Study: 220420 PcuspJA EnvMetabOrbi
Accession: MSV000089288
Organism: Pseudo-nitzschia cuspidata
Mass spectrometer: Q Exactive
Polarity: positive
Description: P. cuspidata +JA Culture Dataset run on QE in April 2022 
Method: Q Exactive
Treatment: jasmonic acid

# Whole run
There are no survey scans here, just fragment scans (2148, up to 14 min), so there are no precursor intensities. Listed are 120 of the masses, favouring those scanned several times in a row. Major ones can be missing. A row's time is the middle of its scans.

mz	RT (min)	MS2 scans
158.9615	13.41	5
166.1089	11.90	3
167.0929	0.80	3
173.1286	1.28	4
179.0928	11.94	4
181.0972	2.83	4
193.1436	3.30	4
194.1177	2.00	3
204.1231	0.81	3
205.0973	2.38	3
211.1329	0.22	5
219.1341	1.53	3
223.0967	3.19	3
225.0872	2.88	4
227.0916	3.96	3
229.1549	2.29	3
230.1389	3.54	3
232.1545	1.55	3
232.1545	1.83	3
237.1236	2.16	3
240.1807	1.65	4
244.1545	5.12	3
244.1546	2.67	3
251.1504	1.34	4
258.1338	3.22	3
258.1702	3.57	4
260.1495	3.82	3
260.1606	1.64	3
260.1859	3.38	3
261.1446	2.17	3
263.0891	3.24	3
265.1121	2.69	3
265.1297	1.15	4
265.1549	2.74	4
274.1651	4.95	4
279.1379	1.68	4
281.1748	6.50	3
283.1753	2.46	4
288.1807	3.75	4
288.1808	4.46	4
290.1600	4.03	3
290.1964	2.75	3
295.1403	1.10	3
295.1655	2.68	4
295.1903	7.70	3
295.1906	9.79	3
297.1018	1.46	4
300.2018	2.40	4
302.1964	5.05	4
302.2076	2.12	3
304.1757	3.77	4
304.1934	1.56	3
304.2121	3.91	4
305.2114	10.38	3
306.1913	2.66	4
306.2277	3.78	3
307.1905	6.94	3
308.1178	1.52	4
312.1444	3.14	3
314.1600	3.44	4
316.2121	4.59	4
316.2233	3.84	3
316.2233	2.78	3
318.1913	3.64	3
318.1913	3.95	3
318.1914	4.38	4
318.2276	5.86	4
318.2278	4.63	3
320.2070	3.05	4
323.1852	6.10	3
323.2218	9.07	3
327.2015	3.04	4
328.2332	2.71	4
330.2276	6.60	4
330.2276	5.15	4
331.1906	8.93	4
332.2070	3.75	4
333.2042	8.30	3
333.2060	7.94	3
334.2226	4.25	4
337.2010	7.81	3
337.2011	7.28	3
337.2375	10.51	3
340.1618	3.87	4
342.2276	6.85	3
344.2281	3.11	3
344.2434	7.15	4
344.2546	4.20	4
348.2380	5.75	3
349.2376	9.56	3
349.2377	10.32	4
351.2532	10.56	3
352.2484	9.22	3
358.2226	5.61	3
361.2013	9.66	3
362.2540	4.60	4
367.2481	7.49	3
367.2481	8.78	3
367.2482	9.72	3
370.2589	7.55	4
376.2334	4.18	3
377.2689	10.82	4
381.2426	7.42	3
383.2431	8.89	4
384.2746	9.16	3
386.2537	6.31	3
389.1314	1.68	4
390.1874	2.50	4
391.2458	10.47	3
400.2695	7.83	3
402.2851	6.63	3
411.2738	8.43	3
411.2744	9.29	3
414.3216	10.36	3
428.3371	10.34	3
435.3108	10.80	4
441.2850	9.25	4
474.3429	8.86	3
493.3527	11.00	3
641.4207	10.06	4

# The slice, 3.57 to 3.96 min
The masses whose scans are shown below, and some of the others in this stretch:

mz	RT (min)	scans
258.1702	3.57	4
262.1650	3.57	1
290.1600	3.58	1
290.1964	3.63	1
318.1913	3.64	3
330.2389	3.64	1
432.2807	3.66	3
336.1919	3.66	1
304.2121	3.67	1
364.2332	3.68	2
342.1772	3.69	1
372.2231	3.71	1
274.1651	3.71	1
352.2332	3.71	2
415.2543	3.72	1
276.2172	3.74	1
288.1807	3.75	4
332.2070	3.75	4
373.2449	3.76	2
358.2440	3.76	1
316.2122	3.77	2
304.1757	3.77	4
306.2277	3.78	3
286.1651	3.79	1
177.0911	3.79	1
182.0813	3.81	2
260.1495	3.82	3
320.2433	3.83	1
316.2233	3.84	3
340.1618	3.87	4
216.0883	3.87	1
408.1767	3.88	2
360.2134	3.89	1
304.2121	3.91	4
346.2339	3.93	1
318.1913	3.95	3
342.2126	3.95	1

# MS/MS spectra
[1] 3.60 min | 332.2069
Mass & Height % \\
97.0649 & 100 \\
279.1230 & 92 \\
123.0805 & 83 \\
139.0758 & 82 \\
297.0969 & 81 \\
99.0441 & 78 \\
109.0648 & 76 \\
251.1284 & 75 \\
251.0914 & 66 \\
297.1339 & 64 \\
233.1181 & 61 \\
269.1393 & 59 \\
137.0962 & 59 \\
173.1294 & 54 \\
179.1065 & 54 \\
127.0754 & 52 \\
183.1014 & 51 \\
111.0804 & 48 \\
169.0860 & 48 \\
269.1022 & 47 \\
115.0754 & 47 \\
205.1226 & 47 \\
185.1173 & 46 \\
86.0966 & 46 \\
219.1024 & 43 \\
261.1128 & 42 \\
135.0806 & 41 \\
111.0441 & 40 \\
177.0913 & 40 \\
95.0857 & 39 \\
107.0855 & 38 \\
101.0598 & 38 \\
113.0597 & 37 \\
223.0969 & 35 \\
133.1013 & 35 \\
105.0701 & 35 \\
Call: Tentative composition C16H30NO6+. (p = 0.79).
Peak formulas, by exact mass: 95.0857 C7H11+; 97.0649 C6H9O+; 99.0441 C5H7O2+; 101.0598 C5H9O2+; 105.0701 C8H9+; 107.0855 C8H11+; 109.0648 C7H9O+; 111.0441 C6H7O2+; 111.0804 C7H11O+; 113.0597 C6H9O2+; 115.0754 C6H11O2+; 127.0754 C7H11O2+; 135.0806 C9H11O+; 139.0758 C8H11O2+; 169.0860 C9H13O3+; 177.0913 C11H13O2+; 179.1065 C11H15O2+; 183.1014 C10H15O3+; 185.1173 C10H17O3+; 205.1226 C13H17O2+; 219.1024 C13H15O3+; 233.1181 C14H17O3+; 251.1284 C14H19O4+; 269.1393 C14H21O5+

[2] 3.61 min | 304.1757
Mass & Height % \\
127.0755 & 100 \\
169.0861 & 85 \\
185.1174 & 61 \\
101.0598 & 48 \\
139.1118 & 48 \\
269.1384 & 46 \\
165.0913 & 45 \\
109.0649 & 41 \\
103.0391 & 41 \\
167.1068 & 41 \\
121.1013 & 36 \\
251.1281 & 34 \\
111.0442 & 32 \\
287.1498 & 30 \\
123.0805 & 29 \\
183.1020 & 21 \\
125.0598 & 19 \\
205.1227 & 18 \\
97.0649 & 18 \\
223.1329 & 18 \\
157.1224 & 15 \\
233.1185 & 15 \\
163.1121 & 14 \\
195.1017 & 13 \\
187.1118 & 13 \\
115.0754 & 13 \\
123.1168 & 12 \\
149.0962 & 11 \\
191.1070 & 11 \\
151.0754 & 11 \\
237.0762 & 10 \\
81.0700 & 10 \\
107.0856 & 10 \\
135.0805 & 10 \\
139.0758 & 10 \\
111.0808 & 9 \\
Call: Ion C14H26NO6+, likely [M+NH4]+ of C14H22O6; structure open. (p = 0.98).
Peak formulas, by exact mass: 81.0700 C6H9+; 97.0649 C6H9O+; 101.0598 C5H9O2+; 103.0391 C4H7O3+; 107.0856 C8H11+; 109.0649 C7H9O+; 111.0442 C6H7O2+; 111.0808 C7H11O+; 115.0754 C6H11O2+; 123.1168 C9H15+; 125.0598 C7H9O2+; 127.0755 C7H11O2+; 135.0805 C9H11O+; 139.0758 C8H11O2+; 139.1118 C9H15O+; 149.0962 C10H13O+; 151.0754 C9H11O2+; 157.1224 C9H17O2+; 163.1121 C11H15O+; 165.0913 C10H13O2+; 167.1068 C10H15O2+; 169.0861 C9H13O3+; 183.1020 C10H15O3+; 185.1174 C10H17O3+; 187.1118 C13H15O+; 191.1070 C12H15O2+; 195.1017 C11H15O3+; 205.1227 C13H17O2+; 223.1329 C13H19O3+; 233.1185 C14H17O3+; 251.1281 C14H19O4+ loss of 2 H2O + NH3; 269.1384 C14H21O5+ loss of H2O + NH3; 287.1498 C14H23O6+ loss of NH3

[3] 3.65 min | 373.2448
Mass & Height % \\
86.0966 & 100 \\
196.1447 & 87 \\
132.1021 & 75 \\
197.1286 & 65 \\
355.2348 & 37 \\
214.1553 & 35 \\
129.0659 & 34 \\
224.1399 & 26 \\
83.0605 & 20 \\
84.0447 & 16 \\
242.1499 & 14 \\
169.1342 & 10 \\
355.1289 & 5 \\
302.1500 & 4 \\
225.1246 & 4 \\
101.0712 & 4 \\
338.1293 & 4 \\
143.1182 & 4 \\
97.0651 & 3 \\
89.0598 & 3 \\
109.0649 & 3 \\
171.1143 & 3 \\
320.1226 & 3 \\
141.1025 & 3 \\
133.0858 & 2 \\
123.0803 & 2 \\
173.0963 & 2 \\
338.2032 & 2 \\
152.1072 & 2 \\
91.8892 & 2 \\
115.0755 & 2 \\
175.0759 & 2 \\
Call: Ion C17H33N4O5+, likely [M+H]+ of C17H32N4O5; structure open. (p = 0.97).
Structure candidates for C17H32N4O5 [M+H]+, most likely first: Gln-Ile-Leu, CCC(C)C(NC(=O)C(N)CCC(N)=O)C(=O)NC(CC(C)C)C(=O)O: 0.08; Gln-Leu-Ile, CCC(C)C(NC(=O)C(CC(C)C)NC(=O)C(N)CCC(N)=O)C(=O)O: 0.05; Gln-Leu-Leu, CC(C)CC(NC(=O)C(CC(C)C)NC(=O)C(N)CCC(N)=O)C(=O)O: 0.05; none of these: 0.82
Peak formulas, by exact mass: 83.0605 C4H7N2+; 84.0447 C4H6NO+; 86.0966 C5H12N+; 101.0712 C4H9N2O+; 129.0659 C5H9N2O2+; 132.1021 C6H14NO2+; 169.1342 C9H17N2O+; 196.1447 C10H18N3O+; 197.1286 C10H17N2O2+; 214.1553 C10H20N3O2+; 224.1399 C11H18N3O2+; 225.1246 C11H17N2O3+; 242.1499 C11H20N3O3+; 355.2348 C17H31N4O4+ loss of H2O

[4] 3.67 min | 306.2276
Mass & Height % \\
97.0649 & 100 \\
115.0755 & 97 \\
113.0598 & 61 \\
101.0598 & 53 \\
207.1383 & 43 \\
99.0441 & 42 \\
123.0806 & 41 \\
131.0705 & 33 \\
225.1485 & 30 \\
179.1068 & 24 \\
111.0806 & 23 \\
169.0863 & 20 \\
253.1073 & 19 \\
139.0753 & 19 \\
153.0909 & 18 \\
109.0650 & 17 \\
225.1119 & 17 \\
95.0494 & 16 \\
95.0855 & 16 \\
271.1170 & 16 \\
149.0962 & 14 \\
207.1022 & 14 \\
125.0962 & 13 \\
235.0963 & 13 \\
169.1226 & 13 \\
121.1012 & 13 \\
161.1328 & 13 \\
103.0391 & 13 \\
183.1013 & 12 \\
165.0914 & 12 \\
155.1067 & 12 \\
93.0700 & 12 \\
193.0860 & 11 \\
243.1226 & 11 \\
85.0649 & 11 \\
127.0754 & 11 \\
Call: Ion C15H32NO5+, likely [M+NH4]+ of C15H28O5; structure open. (p = 0.76).
Peak formulas, by exact mass: 85.0649 C5H9O+; 93.0700 C7H9+; 95.0494 C6H7O+; 95.0855 C7H11+; 97.0649 C6H9O+; 99.0441 C5H7O2+; 101.0598 C5H9O2+; 103.0391 C4H7O3+; 109.0650 C7H9O+; 111.0806 C7H11O+; 113.0598 C6H9O2+; 115.0755 C6H11O2+; 125.0962 C8H13O+; 127.0754 C7H11O2+; 131.0705 C6H11O3+; 139.0753 C8H11O2+; 149.0962 C10H13O+; 153.0909 C9H13O2+; 155.1067 C9H15O2+; 161.1328 C12H17+; 165.0914 C10H13O2+; 207.1383 C13H19O2+; 225.1485 C13H21O3+

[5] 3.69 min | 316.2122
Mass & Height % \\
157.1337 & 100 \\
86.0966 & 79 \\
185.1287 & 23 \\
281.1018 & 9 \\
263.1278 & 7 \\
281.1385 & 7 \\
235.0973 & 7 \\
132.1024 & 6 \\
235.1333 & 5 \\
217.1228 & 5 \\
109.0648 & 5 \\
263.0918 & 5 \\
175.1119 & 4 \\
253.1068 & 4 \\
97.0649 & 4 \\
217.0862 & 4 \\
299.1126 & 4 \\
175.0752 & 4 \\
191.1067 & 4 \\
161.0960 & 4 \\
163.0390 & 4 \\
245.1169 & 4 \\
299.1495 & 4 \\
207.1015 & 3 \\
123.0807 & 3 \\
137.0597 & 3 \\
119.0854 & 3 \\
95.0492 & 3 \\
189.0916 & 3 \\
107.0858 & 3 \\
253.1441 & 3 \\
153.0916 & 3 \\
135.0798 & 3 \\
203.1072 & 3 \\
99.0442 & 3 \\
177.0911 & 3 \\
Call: Tentative composition C16H30NO5+. This spectrum alone may not be enough to confirm it. Much of the strong signal is not assigned to this ion.

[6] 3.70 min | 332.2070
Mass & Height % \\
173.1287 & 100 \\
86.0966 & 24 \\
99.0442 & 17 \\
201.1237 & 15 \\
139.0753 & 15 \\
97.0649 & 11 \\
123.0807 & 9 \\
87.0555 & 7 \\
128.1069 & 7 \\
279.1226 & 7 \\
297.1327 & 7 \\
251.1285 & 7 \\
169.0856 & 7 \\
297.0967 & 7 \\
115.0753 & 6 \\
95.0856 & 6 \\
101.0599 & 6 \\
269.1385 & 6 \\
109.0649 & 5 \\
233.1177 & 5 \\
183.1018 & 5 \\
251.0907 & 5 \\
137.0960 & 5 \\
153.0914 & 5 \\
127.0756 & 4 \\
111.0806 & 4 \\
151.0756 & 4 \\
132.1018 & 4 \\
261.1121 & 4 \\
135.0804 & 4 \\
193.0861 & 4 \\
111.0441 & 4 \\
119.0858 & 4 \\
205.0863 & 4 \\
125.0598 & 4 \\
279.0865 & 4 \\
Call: Tentative composition C16H30NO6+. This scan alone may not settle the call. Much of the strong signal is not assigned to this ion.

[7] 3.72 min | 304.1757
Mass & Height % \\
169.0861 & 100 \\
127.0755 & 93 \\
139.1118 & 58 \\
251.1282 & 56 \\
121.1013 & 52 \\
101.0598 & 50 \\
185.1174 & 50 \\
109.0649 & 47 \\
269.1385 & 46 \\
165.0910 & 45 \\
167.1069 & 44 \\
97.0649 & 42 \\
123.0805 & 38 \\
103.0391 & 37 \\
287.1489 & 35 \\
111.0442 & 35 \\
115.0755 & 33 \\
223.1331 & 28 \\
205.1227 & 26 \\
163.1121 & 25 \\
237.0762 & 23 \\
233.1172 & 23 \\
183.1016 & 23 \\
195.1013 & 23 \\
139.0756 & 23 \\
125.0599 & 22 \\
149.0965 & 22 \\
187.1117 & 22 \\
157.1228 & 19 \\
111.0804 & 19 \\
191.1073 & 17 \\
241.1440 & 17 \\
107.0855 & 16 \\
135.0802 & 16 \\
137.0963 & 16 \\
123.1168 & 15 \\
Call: Ion C14H26NO6+, likely [M+NH4]+ of C14H22O6; structure open. (p = 0.96).
Peak formulas, by exact mass: 97.0649 C6H9O+; 101.0598 C5H9O2+; 103.0391 C4H7O3+; 107.0855 C8H11+; 109.0649 C7H9O+; 111.0442 C6H7O2+; 111.0804 C7H11O+; 115.0755 C6H11O2+; 123.1168 C9H15+; 125.0599 C7H9O2+; 127.0755 C7H11O2+; 135.0802 C9H11O+; 139.0756 C8H11O2+; 139.1118 C9H15O+; 149.0965 C10H13O+; 157.1228 C9H17O2+; 163.1121 C11H15O+; 165.0910 C10H13O2+; 167.1069 C10H15O2+; 169.0861 C9H13O3+; 183.1016 C10H15O3+; 185.1174 C10H17O3+; 187.1117 C13H15O+; 191.1073 C12H15O2+; 195.1013 C11H15O3+; 205.1227 C13H17O2+; 223.1331 C13H19O3+; 233.1172 C14H17O3+; 241.1440 C13H21O4+ loss of CH5NO2; 251.1282 C14H19O4+ loss of 2 H2O + NH3; 269.1385 C14H21O5+ loss of H2O + NH3; 287.1489 C14H23O6+ loss of NH3

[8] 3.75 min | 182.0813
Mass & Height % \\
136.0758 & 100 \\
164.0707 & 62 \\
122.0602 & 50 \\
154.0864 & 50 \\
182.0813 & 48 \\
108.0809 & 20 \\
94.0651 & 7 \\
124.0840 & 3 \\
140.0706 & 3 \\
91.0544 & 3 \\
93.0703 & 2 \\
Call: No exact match. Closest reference: 3,4-dihydroxyphenylglycol, OCC(O)c1ccc(O)c(O)c1 ([M+H-H2O]+ 153.0546), shifted by +29.0265 (+CH3N). That gives C9H12NO3+. Treat the relationship as a lead only.
Peak formulas, by exact mass: 93.0703 C7H9+ loss of C2H3NO3; 108.0809 C7H10N+ loss of C2H2O3; 122.0602 C7H8NO+ loss of C2H4O2; 136.0758 C8H10NO+ loss of CH2O2; 140.0706 C7H10NO2+ loss of C2H2O; 154.0864 C8H12NO2+ loss of CO; 164.0707 C9H10NO2+ loss of H2O; 182.0813 C9H12NO3+ precursor

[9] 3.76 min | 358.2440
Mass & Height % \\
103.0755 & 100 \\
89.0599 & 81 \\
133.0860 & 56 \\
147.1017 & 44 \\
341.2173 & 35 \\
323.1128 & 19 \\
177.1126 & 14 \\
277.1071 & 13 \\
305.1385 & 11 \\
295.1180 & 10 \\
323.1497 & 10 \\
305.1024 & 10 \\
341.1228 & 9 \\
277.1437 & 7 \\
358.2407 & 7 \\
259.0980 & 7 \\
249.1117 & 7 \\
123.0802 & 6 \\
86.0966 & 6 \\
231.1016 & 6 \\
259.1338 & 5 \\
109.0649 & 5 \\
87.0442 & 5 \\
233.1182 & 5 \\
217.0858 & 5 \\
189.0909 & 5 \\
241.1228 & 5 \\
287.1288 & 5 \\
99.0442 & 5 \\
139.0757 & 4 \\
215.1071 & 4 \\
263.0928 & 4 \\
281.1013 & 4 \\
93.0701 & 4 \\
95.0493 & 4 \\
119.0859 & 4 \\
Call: Tentatively COCCOCCOCCOCCOCCOCCOCCO or a related isomer (C15H32O8, [M+NH4]+). (p = 0.51). Likely class: Organooxygen compounds.
Structure candidates for C15H32O8 [M+NH4]+, most likely first: COCCOCCOCCOCCOCCOCCOCCO: 0.40; none of these: 0.60
Peak formulas, by exact mass: 87.0442 C4H7O2+; 89.0599 C4H9O2+; 93.0701 C7H9+; 95.0493 C6H7O+; 99.0442 C5H7O2+; 103.0755 C5H11O2+; 109.0649 C7H9O+; 139.0757 C8H11O2+; 147.1017 C7H15O3+; 177.1126 C8H17O4+; 189.0909 C12H13O2+; 341.2173 C15H33O8+ loss of NH3; 358.2407 C15H36NO8+ precursor

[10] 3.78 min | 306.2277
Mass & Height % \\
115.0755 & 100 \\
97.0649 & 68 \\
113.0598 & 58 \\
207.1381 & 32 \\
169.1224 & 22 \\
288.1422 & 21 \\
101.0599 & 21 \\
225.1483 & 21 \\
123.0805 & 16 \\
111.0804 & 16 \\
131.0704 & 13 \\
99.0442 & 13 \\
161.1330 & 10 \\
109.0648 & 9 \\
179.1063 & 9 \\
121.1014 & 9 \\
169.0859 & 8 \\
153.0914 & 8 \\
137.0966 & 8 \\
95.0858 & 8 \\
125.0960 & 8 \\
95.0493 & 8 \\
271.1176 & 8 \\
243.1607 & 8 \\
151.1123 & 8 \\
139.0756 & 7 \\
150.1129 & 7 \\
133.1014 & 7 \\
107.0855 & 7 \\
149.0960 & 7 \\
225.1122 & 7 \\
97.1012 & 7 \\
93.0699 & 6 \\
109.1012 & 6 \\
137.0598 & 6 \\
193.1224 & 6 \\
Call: Ion C15H32NO5+, likely [M+NH4]+ of C15H28O5; structure open. (p = 0.76).
Peak formulas, by exact mass: 93.0699 C7H9+; 95.0493 C6H7O+; 95.0858 C7H11+; 97.0649 C6H9O+; 97.1012 C7H13+; 99.0442 C5H7O2+; 101.0599 C5H9O2+; 107.0855 C8H11+; 109.0648 C7H9O+; 109.1012 C8H13+; 111.0804 C7H11O+; 113.0598 C6H9O2+; 115.0755 C6H11O2+; 125.0960 C8H13O+; 131.0704 C6H11O3+; 137.0598 C8H9O2+; 139.0756 C8H11O2+; 149.0960 C10H13O+; 150.1129 C6H16NO3+; 151.1123 C10H15O+; 153.0914 C9H13O2+; 161.1330 C12H17+; 193.1224 C12H17O2+; 207.1381 C13H19O2+; 225.1483 C13H21O3+

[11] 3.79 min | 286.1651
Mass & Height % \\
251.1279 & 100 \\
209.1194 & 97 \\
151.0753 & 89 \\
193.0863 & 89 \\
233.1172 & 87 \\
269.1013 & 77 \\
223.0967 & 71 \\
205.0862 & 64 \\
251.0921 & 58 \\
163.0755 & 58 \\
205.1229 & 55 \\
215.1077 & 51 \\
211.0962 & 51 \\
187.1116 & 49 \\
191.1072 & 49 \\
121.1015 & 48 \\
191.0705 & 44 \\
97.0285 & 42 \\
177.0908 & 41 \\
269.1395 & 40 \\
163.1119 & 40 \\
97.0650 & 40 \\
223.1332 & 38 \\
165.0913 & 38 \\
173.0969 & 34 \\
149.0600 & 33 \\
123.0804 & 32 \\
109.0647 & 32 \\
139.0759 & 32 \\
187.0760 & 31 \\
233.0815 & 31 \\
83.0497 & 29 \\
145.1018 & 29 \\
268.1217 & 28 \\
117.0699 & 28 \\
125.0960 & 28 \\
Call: Ion C14H24NO5+, likely [M+NH4]+ of C14H20O5; structure open. (p = 0.98).
Peak formulas, by exact mass: 83.0497 C5H7O+; 97.0285 C5H5O2+; 97.0650 C6H9O+; 109.0647 C7H9O+; 117.0699 C9H9+; 125.0960 C8H13O+; 139.0759 C8H11O2+; 145.1018 C11H13+; 149.0600 C9H9O2+; 151.0753 C9H11O2+; 163.1119 C11H15O+; 165.0913 C10H13O2+; 173.0969 C12H13O+; 177.0908 C11H13O2+; 187.0760 C12H11O2+; 187.1116 C13H15O+; 191.0705 C11H11O3+; 191.1072 C12H15O2+; 193.0863 C11H13O3+; 205.0862 C12H13O3+; 205.1229 C13H17O2+; 211.0962 C11H15O4+ loss of C3H9NO; 215.1077 C14H15O2+; 223.0967 C12H15O4+; 223.1332 C13H19O3+ loss of CH5NO2; 233.1172 C14H17O3+ loss of 2 H2O + NH3; 251.1279 C14H19O4+ loss of H2O + NH3; 269.1395 C14H21O5+ loss of NH3

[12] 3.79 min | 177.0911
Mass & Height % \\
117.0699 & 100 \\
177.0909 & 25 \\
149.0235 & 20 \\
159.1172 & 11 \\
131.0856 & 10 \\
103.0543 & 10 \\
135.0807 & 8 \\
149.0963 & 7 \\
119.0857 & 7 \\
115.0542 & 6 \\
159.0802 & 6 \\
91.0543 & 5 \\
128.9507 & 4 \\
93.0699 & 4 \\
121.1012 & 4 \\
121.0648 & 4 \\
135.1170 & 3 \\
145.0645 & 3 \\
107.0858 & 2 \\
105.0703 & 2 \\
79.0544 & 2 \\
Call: Ion formula C11H13O2+; adduct and structure open. (p = 1.00).
Peak formulas, by exact mass: 91.0543 C7H7+ loss of C4H6O2; 103.0543 C8H7+ loss of C3H6O2; 115.0542 C9H7+ loss of C2H6O2; 117.0699 C9H9+ loss of C2H4O2; 119.0857 C9H11+ loss of C2H2O2; 131.0856 C10H11+ loss of CH2O2; 135.0807 C9H11O+ loss of C2H2O; 149.0963 C10H13O+ loss of CO; 159.0802 C11H11O+ loss of H2O; 177.0909 C11H13O2+ precursor

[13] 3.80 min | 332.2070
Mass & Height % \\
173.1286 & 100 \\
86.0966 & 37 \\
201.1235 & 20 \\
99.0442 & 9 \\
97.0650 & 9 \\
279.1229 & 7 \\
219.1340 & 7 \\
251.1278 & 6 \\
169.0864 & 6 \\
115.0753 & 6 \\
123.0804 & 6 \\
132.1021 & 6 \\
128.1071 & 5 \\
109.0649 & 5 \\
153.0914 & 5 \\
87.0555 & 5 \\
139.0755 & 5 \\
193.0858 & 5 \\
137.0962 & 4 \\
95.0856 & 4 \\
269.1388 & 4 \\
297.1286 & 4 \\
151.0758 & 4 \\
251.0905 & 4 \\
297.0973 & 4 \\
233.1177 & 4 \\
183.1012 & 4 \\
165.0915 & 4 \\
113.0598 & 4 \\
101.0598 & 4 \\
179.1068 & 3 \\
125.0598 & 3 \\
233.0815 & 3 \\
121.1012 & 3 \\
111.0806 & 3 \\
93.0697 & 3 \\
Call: Small ions: 173.1286 C8H17N2O2+, 169.0864 C9H13O3+, 153.0914 C9H13O2+, 132.1021 C6H14NO2+, 128.1071 C7H14NO+, 115.0753 C6H11O2+, 109.0649 C7H9O+, 99.0442 C5H7O2+, 97.0650 C6H9O+, 86.0966 C5H12N+. Commonly read as 86.0966 (leucine or isoleucine immonium), though other structures fit.

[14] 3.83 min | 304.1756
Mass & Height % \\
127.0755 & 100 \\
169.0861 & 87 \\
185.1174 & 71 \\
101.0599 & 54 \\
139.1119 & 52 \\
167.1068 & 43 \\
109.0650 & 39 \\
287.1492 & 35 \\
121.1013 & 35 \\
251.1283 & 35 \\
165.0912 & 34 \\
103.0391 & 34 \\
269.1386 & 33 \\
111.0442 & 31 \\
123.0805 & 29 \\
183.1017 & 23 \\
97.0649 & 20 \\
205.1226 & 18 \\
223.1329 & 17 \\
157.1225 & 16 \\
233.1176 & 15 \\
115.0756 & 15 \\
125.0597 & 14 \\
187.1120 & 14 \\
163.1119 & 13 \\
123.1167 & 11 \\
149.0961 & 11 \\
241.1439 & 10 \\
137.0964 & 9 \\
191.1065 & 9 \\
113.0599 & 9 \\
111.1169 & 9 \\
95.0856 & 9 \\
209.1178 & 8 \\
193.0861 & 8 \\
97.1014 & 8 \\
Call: Ion formula C14H26NO6+; adduct and structure open. (p = 1.00).
Peak formulas, by exact mass: 95.0856 C7H11+; 97.0649 C6H9O+; 97.1014 C7H13+; 101.0599 C5H9O2+; 103.0391 C4H7O3+; 109.0650 C7H9O+; 111.0442 C6H7O2+; 111.1169 C8H15+; 113.0599 C6H9O2+; 115.0756 C6H11O2+; 123.1167 C9H15+; 125.0597 C7H9O2+; 127.0755 C7H11O2+; 139.1119 C9H15O+; 149.0961 C10H13O+; 157.1225 C9H17O2+; 163.1119 C11H15O+; 165.0912 C10H13O2+; 167.1068 C10H15O2+; 169.0861 C9H13O3+; 183.1017 C10H15O3+; 185.1174 C10H17O3+; 187.1120 C13H15O+; 191.1065 C12H15O2+; 193.0861 C11H13O3+; 205.1226 C13H17O2+; 209.1178 C12H17O3+; 223.1329 C13H19O3+; 233.1176 C14H17O3+; 241.1439 C13H21O4+ loss of CH5NO2; 251.1283 C14H19O4+ loss of 2 H2O + NH3; 269.1386 C14H21O5+ loss of H2O + NH3; 287.1492 C14H23O6+ loss of NH3

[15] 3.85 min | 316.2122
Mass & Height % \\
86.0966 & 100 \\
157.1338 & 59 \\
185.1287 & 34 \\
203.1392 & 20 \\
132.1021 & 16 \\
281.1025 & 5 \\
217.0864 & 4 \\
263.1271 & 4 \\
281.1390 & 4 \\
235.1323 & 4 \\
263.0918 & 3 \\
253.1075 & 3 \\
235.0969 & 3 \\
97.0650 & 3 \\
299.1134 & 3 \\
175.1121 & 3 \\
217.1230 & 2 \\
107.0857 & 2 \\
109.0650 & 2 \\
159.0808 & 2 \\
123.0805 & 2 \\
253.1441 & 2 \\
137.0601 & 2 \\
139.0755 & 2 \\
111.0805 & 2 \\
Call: Tentative composition C16H30NO5+. This spectrum alone may not be enough to confirm it. (p = 0.82).
Structure candidates for C16H29NO5 [M+H]+, most likely first: COC(=O)CCC(=O)OCCN1C(C)(C)CC(O)CC1(C)C: 0.36; C=C(CC(=O)OC)OOCCN1C(C)(C)CC(O)CC1(C)C: 0.04; none of these: 0.60
Peak formulas, by exact mass: 86.0966 C5H12N+; 132.1021 C6H14NO2+

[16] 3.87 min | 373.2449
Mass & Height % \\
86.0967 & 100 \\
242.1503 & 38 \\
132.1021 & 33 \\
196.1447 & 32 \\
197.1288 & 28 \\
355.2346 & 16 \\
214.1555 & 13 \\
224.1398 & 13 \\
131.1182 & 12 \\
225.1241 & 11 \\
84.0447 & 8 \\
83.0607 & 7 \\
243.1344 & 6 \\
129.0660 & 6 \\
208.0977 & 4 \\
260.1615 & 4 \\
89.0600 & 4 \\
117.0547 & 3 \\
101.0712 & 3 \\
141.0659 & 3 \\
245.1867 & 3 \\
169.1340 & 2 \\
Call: Tentatively Gln-Leu-Ile, CCC(C)C(NC(=O)C(CC(C)C)NC(=O)C(N)CCC(N)=O)C(=O)O or a related isomer (C17H32N4O5, [M+H]+). (p = 0.51). Likely class: Carboxylic acids and derivatives.
Peak formulas, by exact mass: 83.0607 C4H7N2+; 84.0447 C4H6NO+; 86.0967 C5H12N+; 129.0660 C5H9N2O2+; 131.1182 C6H15N2O+; 132.1021 C6H14NO2+; 196.1447 C10H18N3O+; 197.1288 C10H17N2O2+; 214.1555 C10H20N3O2+; 224.1398 C11H18N3O2+; 225.1241 C11H17N2O3+; 242.1503 C11H20N3O3+; 243.1344 C11H19N2O4+; 355.2346 C17H31N4O4+ loss of H2O

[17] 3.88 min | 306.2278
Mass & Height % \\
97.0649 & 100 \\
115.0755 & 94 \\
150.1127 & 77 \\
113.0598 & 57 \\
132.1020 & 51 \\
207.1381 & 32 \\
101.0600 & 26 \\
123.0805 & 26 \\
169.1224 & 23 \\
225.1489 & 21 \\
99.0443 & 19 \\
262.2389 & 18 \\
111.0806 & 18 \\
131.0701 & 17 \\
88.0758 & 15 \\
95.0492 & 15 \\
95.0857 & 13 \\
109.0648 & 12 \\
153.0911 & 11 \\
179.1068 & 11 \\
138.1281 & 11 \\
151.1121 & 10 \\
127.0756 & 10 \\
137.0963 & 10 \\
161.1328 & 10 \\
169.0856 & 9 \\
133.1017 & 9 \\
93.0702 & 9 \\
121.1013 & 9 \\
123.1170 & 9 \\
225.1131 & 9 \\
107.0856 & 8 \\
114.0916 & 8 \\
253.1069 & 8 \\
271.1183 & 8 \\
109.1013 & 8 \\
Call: Tentative composition C15H32NO5+. (p = 0.82).
Peak formulas, by exact mass: 93.0702 C7H9+; 95.0492 C6H7O+; 95.0857 C7H11+; 97.0649 C6H9O+; 99.0443 C5H7O2+; 101.0600 C5H9O2+; 107.0856 C8H11+; 109.0648 C7H9O+; 109.1013 C8H13+; 111.0806 C7H11O+; 113.0598 C6H9O2+; 115.0755 C6H11O2+; 123.1170 C9H15+; 127.0756 C7H11O2+; 131.0701 C6H11O3+; 150.1127 C6H16NO3+; 151.1121 C10H15O+; 153.0911 C9H13O2+; 161.1328 C12H17+; 207.1381 C13H19O2+; 225.1489 C13H21O3+; 262.2389 C14H32NO3+ loss of CO2

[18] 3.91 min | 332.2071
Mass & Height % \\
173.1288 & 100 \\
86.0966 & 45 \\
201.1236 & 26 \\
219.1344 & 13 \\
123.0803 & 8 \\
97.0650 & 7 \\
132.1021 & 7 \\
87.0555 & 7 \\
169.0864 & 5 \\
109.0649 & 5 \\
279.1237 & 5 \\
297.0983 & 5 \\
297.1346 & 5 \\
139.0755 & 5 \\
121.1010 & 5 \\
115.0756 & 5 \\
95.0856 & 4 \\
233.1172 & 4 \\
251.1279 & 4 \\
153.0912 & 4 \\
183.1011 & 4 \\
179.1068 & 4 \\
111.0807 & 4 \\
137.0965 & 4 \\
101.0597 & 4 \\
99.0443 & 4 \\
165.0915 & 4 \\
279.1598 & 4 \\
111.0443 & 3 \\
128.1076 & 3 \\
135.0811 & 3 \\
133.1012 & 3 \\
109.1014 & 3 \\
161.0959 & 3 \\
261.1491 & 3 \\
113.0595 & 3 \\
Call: Tentative composition C16H30NO6+. This spectrum alone may not be enough to confirm it. Much of the strong signal is not assigned to this ion.

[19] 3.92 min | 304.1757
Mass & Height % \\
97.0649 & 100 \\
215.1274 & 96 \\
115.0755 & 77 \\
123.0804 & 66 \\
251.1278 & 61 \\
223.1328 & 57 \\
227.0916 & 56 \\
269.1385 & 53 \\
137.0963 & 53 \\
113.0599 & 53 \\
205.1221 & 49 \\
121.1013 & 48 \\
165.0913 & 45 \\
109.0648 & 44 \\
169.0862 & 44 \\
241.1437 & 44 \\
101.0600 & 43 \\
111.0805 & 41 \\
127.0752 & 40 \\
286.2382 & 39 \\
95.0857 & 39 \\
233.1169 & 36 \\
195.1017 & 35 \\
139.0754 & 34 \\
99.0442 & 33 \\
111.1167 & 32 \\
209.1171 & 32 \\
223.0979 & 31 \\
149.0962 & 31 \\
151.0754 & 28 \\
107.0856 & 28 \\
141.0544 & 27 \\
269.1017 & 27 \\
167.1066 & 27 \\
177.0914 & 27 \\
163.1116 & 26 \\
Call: Ion C14H26NO6+, likely [M+NH4]+ of C14H22O6; structure open. (p = 0.91).
Structure candidates for C14H22O6 [M+NH4]+, most likely first: CC1C(=O)OC2(C)OC1C1(C)OC2(C)C(O)C(C)C1O (in silico): 0.07; CCC(C)(C(=O)CC1C(=O)OC(C)(O)C1C)C(=O)OC: 0.05; none of these: 0.88
Peak formulas, by exact mass: 95.0857 C7H11+; 97.0649 C6H9O+; 99.0442 C5H7O2+; 101.0600 C5H9O2+; 107.0856 C8H11+; 109.0648 C7H9O+; 111.0805 C7H11O+; 111.1167 C8H15+; 113.0599 C6H9O2+; 115.0755 C6H11O2+; 127.0752 C7H11O2+; 139.0754 C8H11O2+; 141.0544 C7H9O3+; 149.0962 C10H13O+; 151.0754 C9H11O2+; 163.1116 C11H15O+; 165.0913 C10H13O2+; 167.1066 C10H15O2+; 169.0862 C9H13O3+; 177.0914 C11H13O2+; 195.1017 C11H15O3+; 205.1221 C13H17O2+; 209.1171 C12H17O3+; 215.1274 C11H19O4+ loss of C3H7NO2; 223.1328 C13H19O3+; 227.0916 C11H15O5+; 233.1169 C14H17O3+; 241.1437 C13H21O4+ loss of CH5NO2; 251.1278 C14H19O4+ loss of 2 H2O + NH3; 269.1385 C14H21O5+ loss of H2O + NH3

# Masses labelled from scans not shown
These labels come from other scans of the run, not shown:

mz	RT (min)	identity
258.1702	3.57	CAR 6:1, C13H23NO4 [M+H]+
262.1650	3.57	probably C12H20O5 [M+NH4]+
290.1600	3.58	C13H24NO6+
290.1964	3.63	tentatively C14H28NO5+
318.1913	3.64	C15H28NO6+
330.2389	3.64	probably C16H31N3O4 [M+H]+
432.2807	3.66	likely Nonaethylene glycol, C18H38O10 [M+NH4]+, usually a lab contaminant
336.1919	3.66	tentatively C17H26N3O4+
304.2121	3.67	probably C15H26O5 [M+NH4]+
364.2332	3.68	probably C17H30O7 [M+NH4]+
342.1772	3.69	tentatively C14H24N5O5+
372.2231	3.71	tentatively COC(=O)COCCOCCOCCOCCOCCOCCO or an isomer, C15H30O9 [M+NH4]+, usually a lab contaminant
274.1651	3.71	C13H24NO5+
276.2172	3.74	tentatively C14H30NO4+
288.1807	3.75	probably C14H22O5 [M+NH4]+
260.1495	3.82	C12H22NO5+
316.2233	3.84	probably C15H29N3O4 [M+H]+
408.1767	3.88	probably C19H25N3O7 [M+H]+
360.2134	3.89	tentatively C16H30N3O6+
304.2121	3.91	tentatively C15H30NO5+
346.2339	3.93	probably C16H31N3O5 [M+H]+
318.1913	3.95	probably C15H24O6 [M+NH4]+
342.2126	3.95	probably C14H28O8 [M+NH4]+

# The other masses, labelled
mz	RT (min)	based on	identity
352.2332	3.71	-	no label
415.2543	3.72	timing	probably [M+H]+ of the molecule that gives 432.2807 (likely Nonaethylene glycol), usually a lab contaminant
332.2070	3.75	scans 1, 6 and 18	tentatively C16H30NO6+
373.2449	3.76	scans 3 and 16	tentatively Gln-Leu-Ile or an isomer, C17H32N4O5 [M+H]+
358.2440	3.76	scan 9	tentatively COCCOCCOCCOCCOCCOCCOCCO or an isomer, C15H32O8 [M+NH4]+, usually a lab contaminant
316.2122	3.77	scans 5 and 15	tentatively C16H30NO5+ (the spectrum may be mixed)
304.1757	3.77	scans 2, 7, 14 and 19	probably C14H22O6 [M+NH4]+
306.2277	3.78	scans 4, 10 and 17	probably C15H28O5 [M+NH4]+
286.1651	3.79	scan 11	probably C14H20O5 [M+NH4]+
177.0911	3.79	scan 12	C11H13O2+
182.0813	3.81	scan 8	C9H12NO3+
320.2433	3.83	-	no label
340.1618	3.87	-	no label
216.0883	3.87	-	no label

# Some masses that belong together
- At 3.66 min, 2 masses probably come from one molecule, likely Nonaethylene glycol (C18H38O10), usually a lab contaminant: 432.2807 [M+NH4]+ and 415.2543 [M+H]+.